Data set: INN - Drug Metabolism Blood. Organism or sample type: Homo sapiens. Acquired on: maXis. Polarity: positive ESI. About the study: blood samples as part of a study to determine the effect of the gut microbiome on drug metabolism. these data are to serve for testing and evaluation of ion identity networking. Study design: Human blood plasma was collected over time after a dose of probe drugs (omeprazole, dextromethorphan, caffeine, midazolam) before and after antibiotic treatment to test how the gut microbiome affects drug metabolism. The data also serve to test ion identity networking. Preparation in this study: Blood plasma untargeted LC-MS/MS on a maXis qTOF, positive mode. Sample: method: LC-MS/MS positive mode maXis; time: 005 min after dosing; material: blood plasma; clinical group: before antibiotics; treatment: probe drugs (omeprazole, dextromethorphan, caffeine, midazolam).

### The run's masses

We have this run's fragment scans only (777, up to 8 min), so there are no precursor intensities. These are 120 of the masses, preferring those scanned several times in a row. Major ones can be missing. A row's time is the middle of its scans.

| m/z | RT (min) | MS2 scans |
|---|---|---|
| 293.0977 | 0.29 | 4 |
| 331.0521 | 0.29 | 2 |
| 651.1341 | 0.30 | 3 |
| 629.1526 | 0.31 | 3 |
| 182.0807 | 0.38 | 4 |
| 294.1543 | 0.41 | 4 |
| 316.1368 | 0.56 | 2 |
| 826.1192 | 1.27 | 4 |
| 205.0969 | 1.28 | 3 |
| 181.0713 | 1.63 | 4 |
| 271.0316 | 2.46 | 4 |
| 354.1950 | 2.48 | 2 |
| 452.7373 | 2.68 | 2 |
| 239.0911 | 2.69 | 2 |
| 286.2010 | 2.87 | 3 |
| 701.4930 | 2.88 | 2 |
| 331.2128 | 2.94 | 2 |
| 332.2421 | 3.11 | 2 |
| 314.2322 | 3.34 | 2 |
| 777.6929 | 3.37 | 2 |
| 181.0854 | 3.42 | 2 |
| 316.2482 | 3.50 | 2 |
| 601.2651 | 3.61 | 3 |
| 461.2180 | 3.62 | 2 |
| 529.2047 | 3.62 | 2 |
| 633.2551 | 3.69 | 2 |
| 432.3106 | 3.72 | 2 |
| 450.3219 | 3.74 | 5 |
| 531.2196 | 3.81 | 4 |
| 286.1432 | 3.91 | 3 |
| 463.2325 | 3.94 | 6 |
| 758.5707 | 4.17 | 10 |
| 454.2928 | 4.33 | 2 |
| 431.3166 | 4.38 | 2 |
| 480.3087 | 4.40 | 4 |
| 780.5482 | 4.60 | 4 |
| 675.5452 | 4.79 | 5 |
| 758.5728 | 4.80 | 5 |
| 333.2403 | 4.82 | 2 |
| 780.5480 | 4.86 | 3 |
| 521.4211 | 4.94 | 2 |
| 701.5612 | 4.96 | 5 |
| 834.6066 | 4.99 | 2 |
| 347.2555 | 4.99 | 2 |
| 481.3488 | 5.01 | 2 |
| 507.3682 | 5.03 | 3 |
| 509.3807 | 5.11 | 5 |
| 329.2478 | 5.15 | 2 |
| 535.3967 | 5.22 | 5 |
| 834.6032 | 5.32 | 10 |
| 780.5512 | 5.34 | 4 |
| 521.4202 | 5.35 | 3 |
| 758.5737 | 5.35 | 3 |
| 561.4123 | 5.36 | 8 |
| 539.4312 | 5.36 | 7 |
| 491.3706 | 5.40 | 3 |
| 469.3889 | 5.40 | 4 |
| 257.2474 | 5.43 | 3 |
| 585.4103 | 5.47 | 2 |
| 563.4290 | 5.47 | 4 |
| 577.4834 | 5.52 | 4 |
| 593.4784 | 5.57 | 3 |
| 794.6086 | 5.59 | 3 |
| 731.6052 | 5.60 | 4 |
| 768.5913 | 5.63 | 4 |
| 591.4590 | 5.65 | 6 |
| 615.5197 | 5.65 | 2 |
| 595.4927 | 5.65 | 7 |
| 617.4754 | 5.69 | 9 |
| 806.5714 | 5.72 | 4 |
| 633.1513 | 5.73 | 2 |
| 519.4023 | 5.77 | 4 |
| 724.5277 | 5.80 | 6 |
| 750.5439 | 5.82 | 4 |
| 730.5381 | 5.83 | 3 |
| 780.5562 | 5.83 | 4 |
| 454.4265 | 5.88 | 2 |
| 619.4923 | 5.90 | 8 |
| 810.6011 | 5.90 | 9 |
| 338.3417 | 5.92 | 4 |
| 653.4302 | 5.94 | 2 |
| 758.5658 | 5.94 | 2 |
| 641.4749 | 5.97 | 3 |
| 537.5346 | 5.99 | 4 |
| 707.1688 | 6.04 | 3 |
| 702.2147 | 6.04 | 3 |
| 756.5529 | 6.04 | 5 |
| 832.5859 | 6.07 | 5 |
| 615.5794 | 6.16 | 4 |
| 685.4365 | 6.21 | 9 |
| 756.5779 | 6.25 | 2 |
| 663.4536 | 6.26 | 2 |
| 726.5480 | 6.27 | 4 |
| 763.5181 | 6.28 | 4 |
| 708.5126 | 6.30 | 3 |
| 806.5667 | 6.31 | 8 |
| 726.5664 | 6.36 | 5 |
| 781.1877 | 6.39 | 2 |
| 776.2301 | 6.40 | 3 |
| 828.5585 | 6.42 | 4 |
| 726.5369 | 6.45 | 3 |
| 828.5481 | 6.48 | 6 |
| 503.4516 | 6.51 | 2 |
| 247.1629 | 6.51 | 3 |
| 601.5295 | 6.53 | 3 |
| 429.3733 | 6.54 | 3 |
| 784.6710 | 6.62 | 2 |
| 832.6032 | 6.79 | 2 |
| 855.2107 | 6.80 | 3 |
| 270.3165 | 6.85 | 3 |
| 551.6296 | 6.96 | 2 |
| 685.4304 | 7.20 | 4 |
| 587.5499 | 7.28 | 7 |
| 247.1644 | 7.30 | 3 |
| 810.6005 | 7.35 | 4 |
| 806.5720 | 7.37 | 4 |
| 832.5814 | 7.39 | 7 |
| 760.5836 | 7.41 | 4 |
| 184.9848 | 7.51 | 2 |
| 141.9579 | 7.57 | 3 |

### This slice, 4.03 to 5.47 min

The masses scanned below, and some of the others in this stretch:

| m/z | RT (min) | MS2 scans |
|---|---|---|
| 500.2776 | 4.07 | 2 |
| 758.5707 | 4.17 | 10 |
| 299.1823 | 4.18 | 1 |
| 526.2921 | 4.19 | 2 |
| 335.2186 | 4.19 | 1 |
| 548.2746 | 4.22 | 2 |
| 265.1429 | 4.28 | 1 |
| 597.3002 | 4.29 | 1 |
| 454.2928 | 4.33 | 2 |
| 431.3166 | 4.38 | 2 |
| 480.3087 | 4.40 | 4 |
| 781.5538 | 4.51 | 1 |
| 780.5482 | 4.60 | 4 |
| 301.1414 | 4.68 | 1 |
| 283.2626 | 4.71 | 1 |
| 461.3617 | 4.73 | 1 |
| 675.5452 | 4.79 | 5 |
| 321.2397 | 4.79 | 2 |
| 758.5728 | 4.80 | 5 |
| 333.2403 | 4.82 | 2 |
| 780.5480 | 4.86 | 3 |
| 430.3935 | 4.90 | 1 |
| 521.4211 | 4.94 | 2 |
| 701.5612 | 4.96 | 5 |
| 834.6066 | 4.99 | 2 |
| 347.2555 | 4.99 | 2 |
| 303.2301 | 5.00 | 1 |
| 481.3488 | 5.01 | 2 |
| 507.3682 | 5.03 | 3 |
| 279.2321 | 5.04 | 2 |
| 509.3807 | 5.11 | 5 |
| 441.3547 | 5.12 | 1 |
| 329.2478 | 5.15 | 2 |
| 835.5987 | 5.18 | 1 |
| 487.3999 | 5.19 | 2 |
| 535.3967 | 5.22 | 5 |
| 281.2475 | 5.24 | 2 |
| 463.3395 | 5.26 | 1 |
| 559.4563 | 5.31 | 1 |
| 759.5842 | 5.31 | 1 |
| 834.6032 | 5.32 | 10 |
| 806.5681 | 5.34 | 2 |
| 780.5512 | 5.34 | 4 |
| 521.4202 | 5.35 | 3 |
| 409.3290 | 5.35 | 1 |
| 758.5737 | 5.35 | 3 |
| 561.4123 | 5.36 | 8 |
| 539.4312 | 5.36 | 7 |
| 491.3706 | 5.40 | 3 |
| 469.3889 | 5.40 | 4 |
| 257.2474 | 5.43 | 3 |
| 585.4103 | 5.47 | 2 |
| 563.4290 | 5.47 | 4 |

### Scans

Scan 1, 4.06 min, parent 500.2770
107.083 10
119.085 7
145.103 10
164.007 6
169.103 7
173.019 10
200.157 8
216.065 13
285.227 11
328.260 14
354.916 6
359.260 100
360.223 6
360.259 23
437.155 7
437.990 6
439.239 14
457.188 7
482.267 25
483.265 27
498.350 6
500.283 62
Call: [M+H]+ of LPE 20:5, C25H42NO7P (rule-based lipid annotation).
Annotated peaks:
- 119.085 C9H11+
- 145.103 C11H13+
- 359.260 C23H35O3+ (loss of C2H8NO4P)
- 482.267 C25H41NO6P+ (loss of H2O)
- 500.283 C25H43NO7P+ (precursor)

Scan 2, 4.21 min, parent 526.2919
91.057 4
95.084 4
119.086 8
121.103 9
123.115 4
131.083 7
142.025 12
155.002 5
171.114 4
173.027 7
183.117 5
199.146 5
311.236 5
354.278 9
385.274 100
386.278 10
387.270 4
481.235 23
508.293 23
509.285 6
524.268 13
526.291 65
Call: [M+H]+ of LPE 22:6, C27H44NO7P (rule-based lipid annotation).
Annotated peaks:
- 95.084 C7H11+
- 119.086 C9H11+
- 121.103 C9H13+
- 142.025 C2H9NO4P+
- 183.117 C14H15+
- 199.146 C15H19+
- 385.274 C25H37O3+ (loss of C2H8NO4P)
- 481.235 C25H38O7P+ (loss of C2H7N)
- 526.291 C27H45NO7P+ (precursor)

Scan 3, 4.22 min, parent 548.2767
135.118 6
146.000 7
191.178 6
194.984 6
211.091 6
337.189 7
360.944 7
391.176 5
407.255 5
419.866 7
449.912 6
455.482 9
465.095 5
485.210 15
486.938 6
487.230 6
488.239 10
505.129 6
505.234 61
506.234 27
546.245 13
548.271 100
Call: Comes out with scan 2, and together they fit one molecule, C27H44NO7P, as [M+H]+ there and [M+Na]+ here. A weak lead: LPE 22:6, C27H44NO7P, [M+Na]+. This ion alone may not settle the call. (p = 0.67).
Annotated peaks:
- 135.118 C10H15+
- 146.000 C4H5NO3P+
- 407.255 C25H36NaO3+ (loss of C2H8NO4P)
- 505.234 C25H39NaO7P+ (loss of C2H5N)
- 506.234 C24H38NNaO7P+ (loss of C3H6)
- 548.271 C27H44NNaO7P+ (precursor)

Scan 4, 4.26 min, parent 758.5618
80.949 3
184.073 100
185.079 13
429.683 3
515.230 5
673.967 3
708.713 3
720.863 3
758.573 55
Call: Probably PC 34:2, C42H80NO8P, as [M+H]+. A better scan would help confirm this. (p = 0.87).
Annotated peaks:
- 184.073 C5H15NO4P+
- 758.573 C42H81NO8P+ (precursor)

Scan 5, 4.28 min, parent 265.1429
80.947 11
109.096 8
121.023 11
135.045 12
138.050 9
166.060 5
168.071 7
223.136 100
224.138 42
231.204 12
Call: Ion formula C15H21O4+; adduct and structure open. A better scan would help confirm this. Much of the strong signal is not assigned to this ion.

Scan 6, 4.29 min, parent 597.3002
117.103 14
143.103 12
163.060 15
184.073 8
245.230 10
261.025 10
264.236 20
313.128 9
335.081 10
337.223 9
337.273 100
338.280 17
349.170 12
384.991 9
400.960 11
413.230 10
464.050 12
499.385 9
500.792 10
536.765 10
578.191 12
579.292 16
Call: Best ion formula, uncertain: C27H50O12P+. A better scan would help confirm this. (p = 0.54).
Annotated peaks:
- 163.060 C6H11O5+
- 261.025 C9H9O9+
- 313.128 C15H21O7+
- 337.223 C16H33O7+
- 337.273 C21H37O3+
- 579.292 C27H48O11P+ (loss of H2O)

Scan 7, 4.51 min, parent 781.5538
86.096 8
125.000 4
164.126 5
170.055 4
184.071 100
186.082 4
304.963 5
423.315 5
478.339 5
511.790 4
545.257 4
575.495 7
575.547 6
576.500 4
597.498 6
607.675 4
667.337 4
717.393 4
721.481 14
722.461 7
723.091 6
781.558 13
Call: Best ion formula, uncertain: C44H79NO8P+. The selected precursor is its M+1 isotope peak. (p = 0.83)

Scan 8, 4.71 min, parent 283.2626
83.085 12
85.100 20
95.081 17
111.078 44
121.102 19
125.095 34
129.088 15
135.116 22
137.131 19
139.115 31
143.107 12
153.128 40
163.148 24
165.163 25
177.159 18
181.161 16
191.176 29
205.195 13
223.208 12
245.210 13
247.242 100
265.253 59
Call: Ion formula C18H35O2+; adduct and structure open. (p = 1.00).
Annotated peaks:
- 83.085 C6H11+
- 85.100 C6H13+ (loss of C12H22O2)
- 121.102 C9H13+
- 125.095 C8H13O+ (loss of C10H22O)
- 135.116 C10H15+
- 137.131 C10H17+ (loss of C8H18O2)
- 143.107 C8H15O2+ (loss of C10H20)
- 153.128 C10H17O+ (loss of C8H18O)
- 165.163 C12H21+ (loss of C6H14O2)
- 205.195 C15H25+
- 223.208 C15H27O+ (loss of C3H8O)
- 247.242 C18H31+ (loss of 2 H2O)
- 265.253 C18H33O+ (loss of H2O)

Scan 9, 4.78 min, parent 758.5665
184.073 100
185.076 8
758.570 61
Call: A weak lead: PC 34:2, C42H80NO8P, [M+H]+. (p = 0.54).
Annotated peaks:
- 184.073 C5H15NO4P+
- 758.570 C42H81NO8P+ (precursor)

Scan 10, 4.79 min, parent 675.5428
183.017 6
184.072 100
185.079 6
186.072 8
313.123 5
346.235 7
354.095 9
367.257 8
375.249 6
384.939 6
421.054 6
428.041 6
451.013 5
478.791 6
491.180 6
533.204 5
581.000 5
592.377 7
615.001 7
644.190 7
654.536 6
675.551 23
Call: [M+H]+ of SM 32:1;O2, C37H75N2O6P (rule-based lipid annotation).
Annotated peaks:
- 184.072 C5H15NO4P+
- 675.551 C37H76N2O6P+ (precursor)

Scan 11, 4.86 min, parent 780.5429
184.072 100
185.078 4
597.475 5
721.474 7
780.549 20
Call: Best ion formula, uncertain: C42H80NNaO8P+. This ion alone may not settle the call. (p = 0.74).
Annotated peaks:
- 721.474 C39H71NaO8P+ (loss of C3H9N)
- 780.549 C42H80NNaO8P+ (precursor)

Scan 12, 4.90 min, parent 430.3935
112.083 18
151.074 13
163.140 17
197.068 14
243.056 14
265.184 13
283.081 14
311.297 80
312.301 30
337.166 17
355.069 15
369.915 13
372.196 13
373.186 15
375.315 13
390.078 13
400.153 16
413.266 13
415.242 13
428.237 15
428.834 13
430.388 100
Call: Best ion formula, uncertain: C25H52NO4+. A better scan would help confirm this.

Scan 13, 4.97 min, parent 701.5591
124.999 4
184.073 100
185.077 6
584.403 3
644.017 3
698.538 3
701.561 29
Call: Fragments are those of a sphingomyelin. Mass fits SM 34:2;O2, C39H77N2O6P, as [M+H]+.
Annotated peaks:
- 184.073 C5H15NO4P+
- 701.561 C39H78N2O6P+ (precursor)

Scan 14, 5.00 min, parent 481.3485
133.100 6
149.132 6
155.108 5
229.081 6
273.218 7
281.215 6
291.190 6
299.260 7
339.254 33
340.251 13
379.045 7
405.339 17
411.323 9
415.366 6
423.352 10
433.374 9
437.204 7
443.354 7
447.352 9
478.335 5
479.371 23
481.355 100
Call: By mass alone: 155.108 C9H15O2+. No formula scored well. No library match.

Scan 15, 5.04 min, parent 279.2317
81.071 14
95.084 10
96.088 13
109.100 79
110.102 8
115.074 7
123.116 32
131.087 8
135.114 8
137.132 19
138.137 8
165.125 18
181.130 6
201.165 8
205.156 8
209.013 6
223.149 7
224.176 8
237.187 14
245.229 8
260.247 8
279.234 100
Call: Ion formula C18H31O2+; adduct and structure open. (p = 0.99).
Annotated peaks:
- 81.071 C6H9+ (loss of C12H22O2)
- 95.084 C7H11+ (loss of C11H20O2)
- 109.100 C8H13+ (loss of C10H18O2)
- 115.074 C6H11O2+ (loss of C12H20)
- 123.116 C9H15+ (loss of C9H16O2)
- 131.087 C10H11+
- 137.132 C10H17+ (loss of C8H14O2)
- 201.165 C15H21+
- 237.187 C15H25O2+ (loss of C3H6)
- 279.234 C18H31O2+ (precursor)

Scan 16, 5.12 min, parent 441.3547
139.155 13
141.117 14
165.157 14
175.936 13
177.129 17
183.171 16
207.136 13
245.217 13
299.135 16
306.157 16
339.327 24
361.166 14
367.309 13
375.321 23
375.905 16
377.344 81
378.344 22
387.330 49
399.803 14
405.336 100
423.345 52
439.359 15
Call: Best ion formula, uncertain: C26H49O5+. A better scan would help confirm this.

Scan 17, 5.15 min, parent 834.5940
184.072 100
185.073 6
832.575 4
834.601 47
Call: A weak lead: PC 40:6, C48H84NO8P, [M+H]+. A better scan would help confirm this. (p = 0.65).
Annotated peaks:
- 184.072 C5H15NO4P+
- 834.601 C48H85NO8P+ (precursor)

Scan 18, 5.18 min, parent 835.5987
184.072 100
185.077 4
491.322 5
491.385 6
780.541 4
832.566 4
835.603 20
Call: Best ion formula, uncertain: C47H84N2O8P+.
Annotated peaks:
- 184.072 C5H15NO4P+
- 491.322 C24H48N2O6P+
- 835.603 C47H84N2O8P+ (precursor)

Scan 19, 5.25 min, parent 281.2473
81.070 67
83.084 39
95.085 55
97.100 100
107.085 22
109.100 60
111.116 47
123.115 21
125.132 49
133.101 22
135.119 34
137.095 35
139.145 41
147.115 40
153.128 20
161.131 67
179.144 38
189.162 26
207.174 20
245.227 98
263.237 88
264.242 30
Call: Ion formula C18H33O2+; adduct and structure open. (p = 1.00).
Annotated peaks:
- 81.070 C6H9+
- 83.084 C6H11+ (loss of C12H22O2)
- 95.085 C7H11+ (loss of C11H22O2)
- 97.100 C7H13+ (loss of C11H20O2)
- 107.085 C8H11+ (loss of C10H22O2)
- 109.100 C8H13+ (loss of C10H20O2)
- 111.116 C8H15+ (loss of C10H18O2)
- 125.132 C9H17+ (loss of C9H16O2)
- 133.101 C10H13+
- 137.095 C9H13O+ (loss of C9H20O)
- 147.115 C11H15+
- 153.128 C10H17O+ (loss of C8H16O)
- 179.144 C12H19O+ (loss of C6H14O)
- 207.174 C14H23O+ (loss of C4H10O)
- 245.227 C18H29+ (loss of 2 H2O)
- 263.237 C18H31O+ (loss of H2O)

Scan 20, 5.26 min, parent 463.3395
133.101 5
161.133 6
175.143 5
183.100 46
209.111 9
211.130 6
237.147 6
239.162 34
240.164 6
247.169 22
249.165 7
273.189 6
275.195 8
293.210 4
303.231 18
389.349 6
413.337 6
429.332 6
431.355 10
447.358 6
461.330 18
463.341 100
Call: Tentative formulas, best first: C23H47N2O7+, score 0.12. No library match.

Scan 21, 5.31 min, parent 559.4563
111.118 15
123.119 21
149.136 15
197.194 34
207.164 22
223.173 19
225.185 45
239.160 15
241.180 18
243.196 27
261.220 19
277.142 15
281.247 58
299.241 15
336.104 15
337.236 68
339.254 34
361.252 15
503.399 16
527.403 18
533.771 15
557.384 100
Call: By mass alone: 111.118 C8H15+. No formula scored well. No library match.

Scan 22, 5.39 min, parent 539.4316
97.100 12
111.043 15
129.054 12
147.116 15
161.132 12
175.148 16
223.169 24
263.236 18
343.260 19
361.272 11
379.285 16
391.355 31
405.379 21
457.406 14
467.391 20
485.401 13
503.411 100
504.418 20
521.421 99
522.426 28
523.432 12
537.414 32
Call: Best ion formula, uncertain: C32H59O6+. (p = 0.72).
Annotated peaks:
- 97.100 C7H13+
- 111.043 C6H7O2+
- 129.054 C6H9O3+
- 147.116 C11H15+
- 161.132 C12H17+
- 175.148 C13H19+
- 223.169 C14H23O2+
- 263.236 C18H31O+
- 379.285 C23H39O4+ (loss of C9H20O2)
- 391.355 C26H47O2+ (loss of C6H12O4)
- 457.406 C31H53O2+
- 467.391 C32H51O2+
- 485.401 C32H53O3+ (loss of 3 H2O)
- 503.411 C32H55O4+ (loss of 2 H2O)
- 521.421 C32H57O5+ (loss of H2O)

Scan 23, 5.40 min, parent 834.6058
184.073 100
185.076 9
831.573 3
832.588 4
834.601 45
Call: Fragments are those of a phosphatidylcholine. Mass fits PC 40:6, C48H84NO8P, as [M+H]+. Only the total of carbons and double bonds is known.
Annotated peaks:
- 184.073 C5H15NO4P+
- 834.601 C48H85NO8P+ (precursor)

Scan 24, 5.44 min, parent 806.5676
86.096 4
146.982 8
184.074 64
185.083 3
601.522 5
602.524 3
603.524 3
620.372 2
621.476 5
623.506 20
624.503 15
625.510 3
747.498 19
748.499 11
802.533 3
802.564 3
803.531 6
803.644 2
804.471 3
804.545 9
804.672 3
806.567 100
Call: Likely formula C46H80NO8P ([M+H]+, ion C46H81NO8P+). (p = 0.89).
Annotated peaks:
- 86.096 C5H12N+
- 146.982 C4H4O4P+
- 601.522 C39H69O4+
- 747.498 C43H72O8P+ (loss of C3H9N)
- 748.499 C42H71NO8P+ (loss of C4H10)
- 806.567 C46H81NO8P+ (precursor)

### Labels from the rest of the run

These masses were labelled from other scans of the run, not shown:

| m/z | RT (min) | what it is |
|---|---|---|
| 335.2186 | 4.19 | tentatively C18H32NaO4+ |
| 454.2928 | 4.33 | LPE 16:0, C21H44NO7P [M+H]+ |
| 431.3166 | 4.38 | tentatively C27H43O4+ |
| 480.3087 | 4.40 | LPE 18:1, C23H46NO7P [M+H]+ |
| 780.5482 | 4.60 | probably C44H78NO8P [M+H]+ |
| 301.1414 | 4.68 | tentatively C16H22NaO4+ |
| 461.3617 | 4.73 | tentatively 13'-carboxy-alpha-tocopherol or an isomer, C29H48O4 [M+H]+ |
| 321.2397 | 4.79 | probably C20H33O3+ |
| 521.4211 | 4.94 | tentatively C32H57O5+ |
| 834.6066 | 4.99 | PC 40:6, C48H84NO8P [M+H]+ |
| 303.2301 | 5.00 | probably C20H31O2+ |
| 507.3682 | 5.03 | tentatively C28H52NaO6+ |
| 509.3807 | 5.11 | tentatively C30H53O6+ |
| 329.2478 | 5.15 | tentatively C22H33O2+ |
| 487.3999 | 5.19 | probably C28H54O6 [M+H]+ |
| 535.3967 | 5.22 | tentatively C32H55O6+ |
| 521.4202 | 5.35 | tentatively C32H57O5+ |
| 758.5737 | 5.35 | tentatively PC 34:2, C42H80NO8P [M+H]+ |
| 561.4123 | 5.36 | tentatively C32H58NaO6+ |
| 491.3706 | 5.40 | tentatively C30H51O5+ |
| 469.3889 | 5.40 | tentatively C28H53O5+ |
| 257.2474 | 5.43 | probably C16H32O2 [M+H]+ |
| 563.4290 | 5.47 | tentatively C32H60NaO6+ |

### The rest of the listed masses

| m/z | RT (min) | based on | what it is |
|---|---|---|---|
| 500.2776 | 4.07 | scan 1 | LPE 20:5, C25H42NO7P [M+H]+ |
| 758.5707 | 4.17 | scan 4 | likely PC 34:2, C42H80NO8P [M+H]+ |
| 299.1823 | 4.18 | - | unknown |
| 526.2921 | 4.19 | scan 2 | LPE 22:6, C27H44NO7P [M+H]+ |
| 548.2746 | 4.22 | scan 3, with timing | probably [M+Na]+ of the molecule that gives 526.2921 (LPE 22:6) |
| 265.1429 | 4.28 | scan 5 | probably C15H21O4+ (the spectrum may be mixed) |
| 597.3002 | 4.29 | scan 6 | tentatively C27H50O12P+ |
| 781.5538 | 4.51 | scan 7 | perhaps an isotope peak of C44H79NO8P+ |
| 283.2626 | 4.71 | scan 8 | C18H35O2+ |
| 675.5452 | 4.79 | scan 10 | SM 32:1;O2, C37H75N2O6P [M+H]+ |
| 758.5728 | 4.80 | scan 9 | tentatively PC 34:2, C42H80NO8P [M+H]+ |
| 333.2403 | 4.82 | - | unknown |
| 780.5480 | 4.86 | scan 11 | tentatively C42H80NNaO8P+ |
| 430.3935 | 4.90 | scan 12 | tentatively C25H52NO4+ |
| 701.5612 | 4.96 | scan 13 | SM 34:2;O2, C39H77N2O6P [M+H]+ |
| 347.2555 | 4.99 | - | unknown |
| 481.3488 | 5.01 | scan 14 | unknown |
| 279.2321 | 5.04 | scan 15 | C18H31O2+ |
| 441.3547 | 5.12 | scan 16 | tentatively C26H49O5+ |
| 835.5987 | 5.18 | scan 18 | tentatively C47H84N2O8P+ |
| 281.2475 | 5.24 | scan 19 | C18H33O2+ |
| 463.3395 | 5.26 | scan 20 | unknown |
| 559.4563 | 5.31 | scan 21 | unknown |
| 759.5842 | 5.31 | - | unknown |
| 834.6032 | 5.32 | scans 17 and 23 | PC 40:6, C48H84NO8P [M+H]+ |
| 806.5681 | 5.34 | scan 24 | probably C46H80NO8P [M+H]+ |
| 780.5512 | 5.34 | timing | probably [M+Na]+ of the molecule that gives 758.5737 (tentatively PC 34:2) |
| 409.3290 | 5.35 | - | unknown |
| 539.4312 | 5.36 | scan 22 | tentatively C32H59O6+ |
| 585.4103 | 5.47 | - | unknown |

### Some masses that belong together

- At 4.19 min, 2 masses probably come from one molecule, LPE 22:6 (C27H44NO7P): 526.2921 [M+H]+ and 548.2746 [M+Na]+.
- At 5.35 min, 2 masses probably come from one molecule, tentatively PC 34:2 (C42H80NO8P): 758.5737 [M+H]+ and 780.5512 [M+Na]+.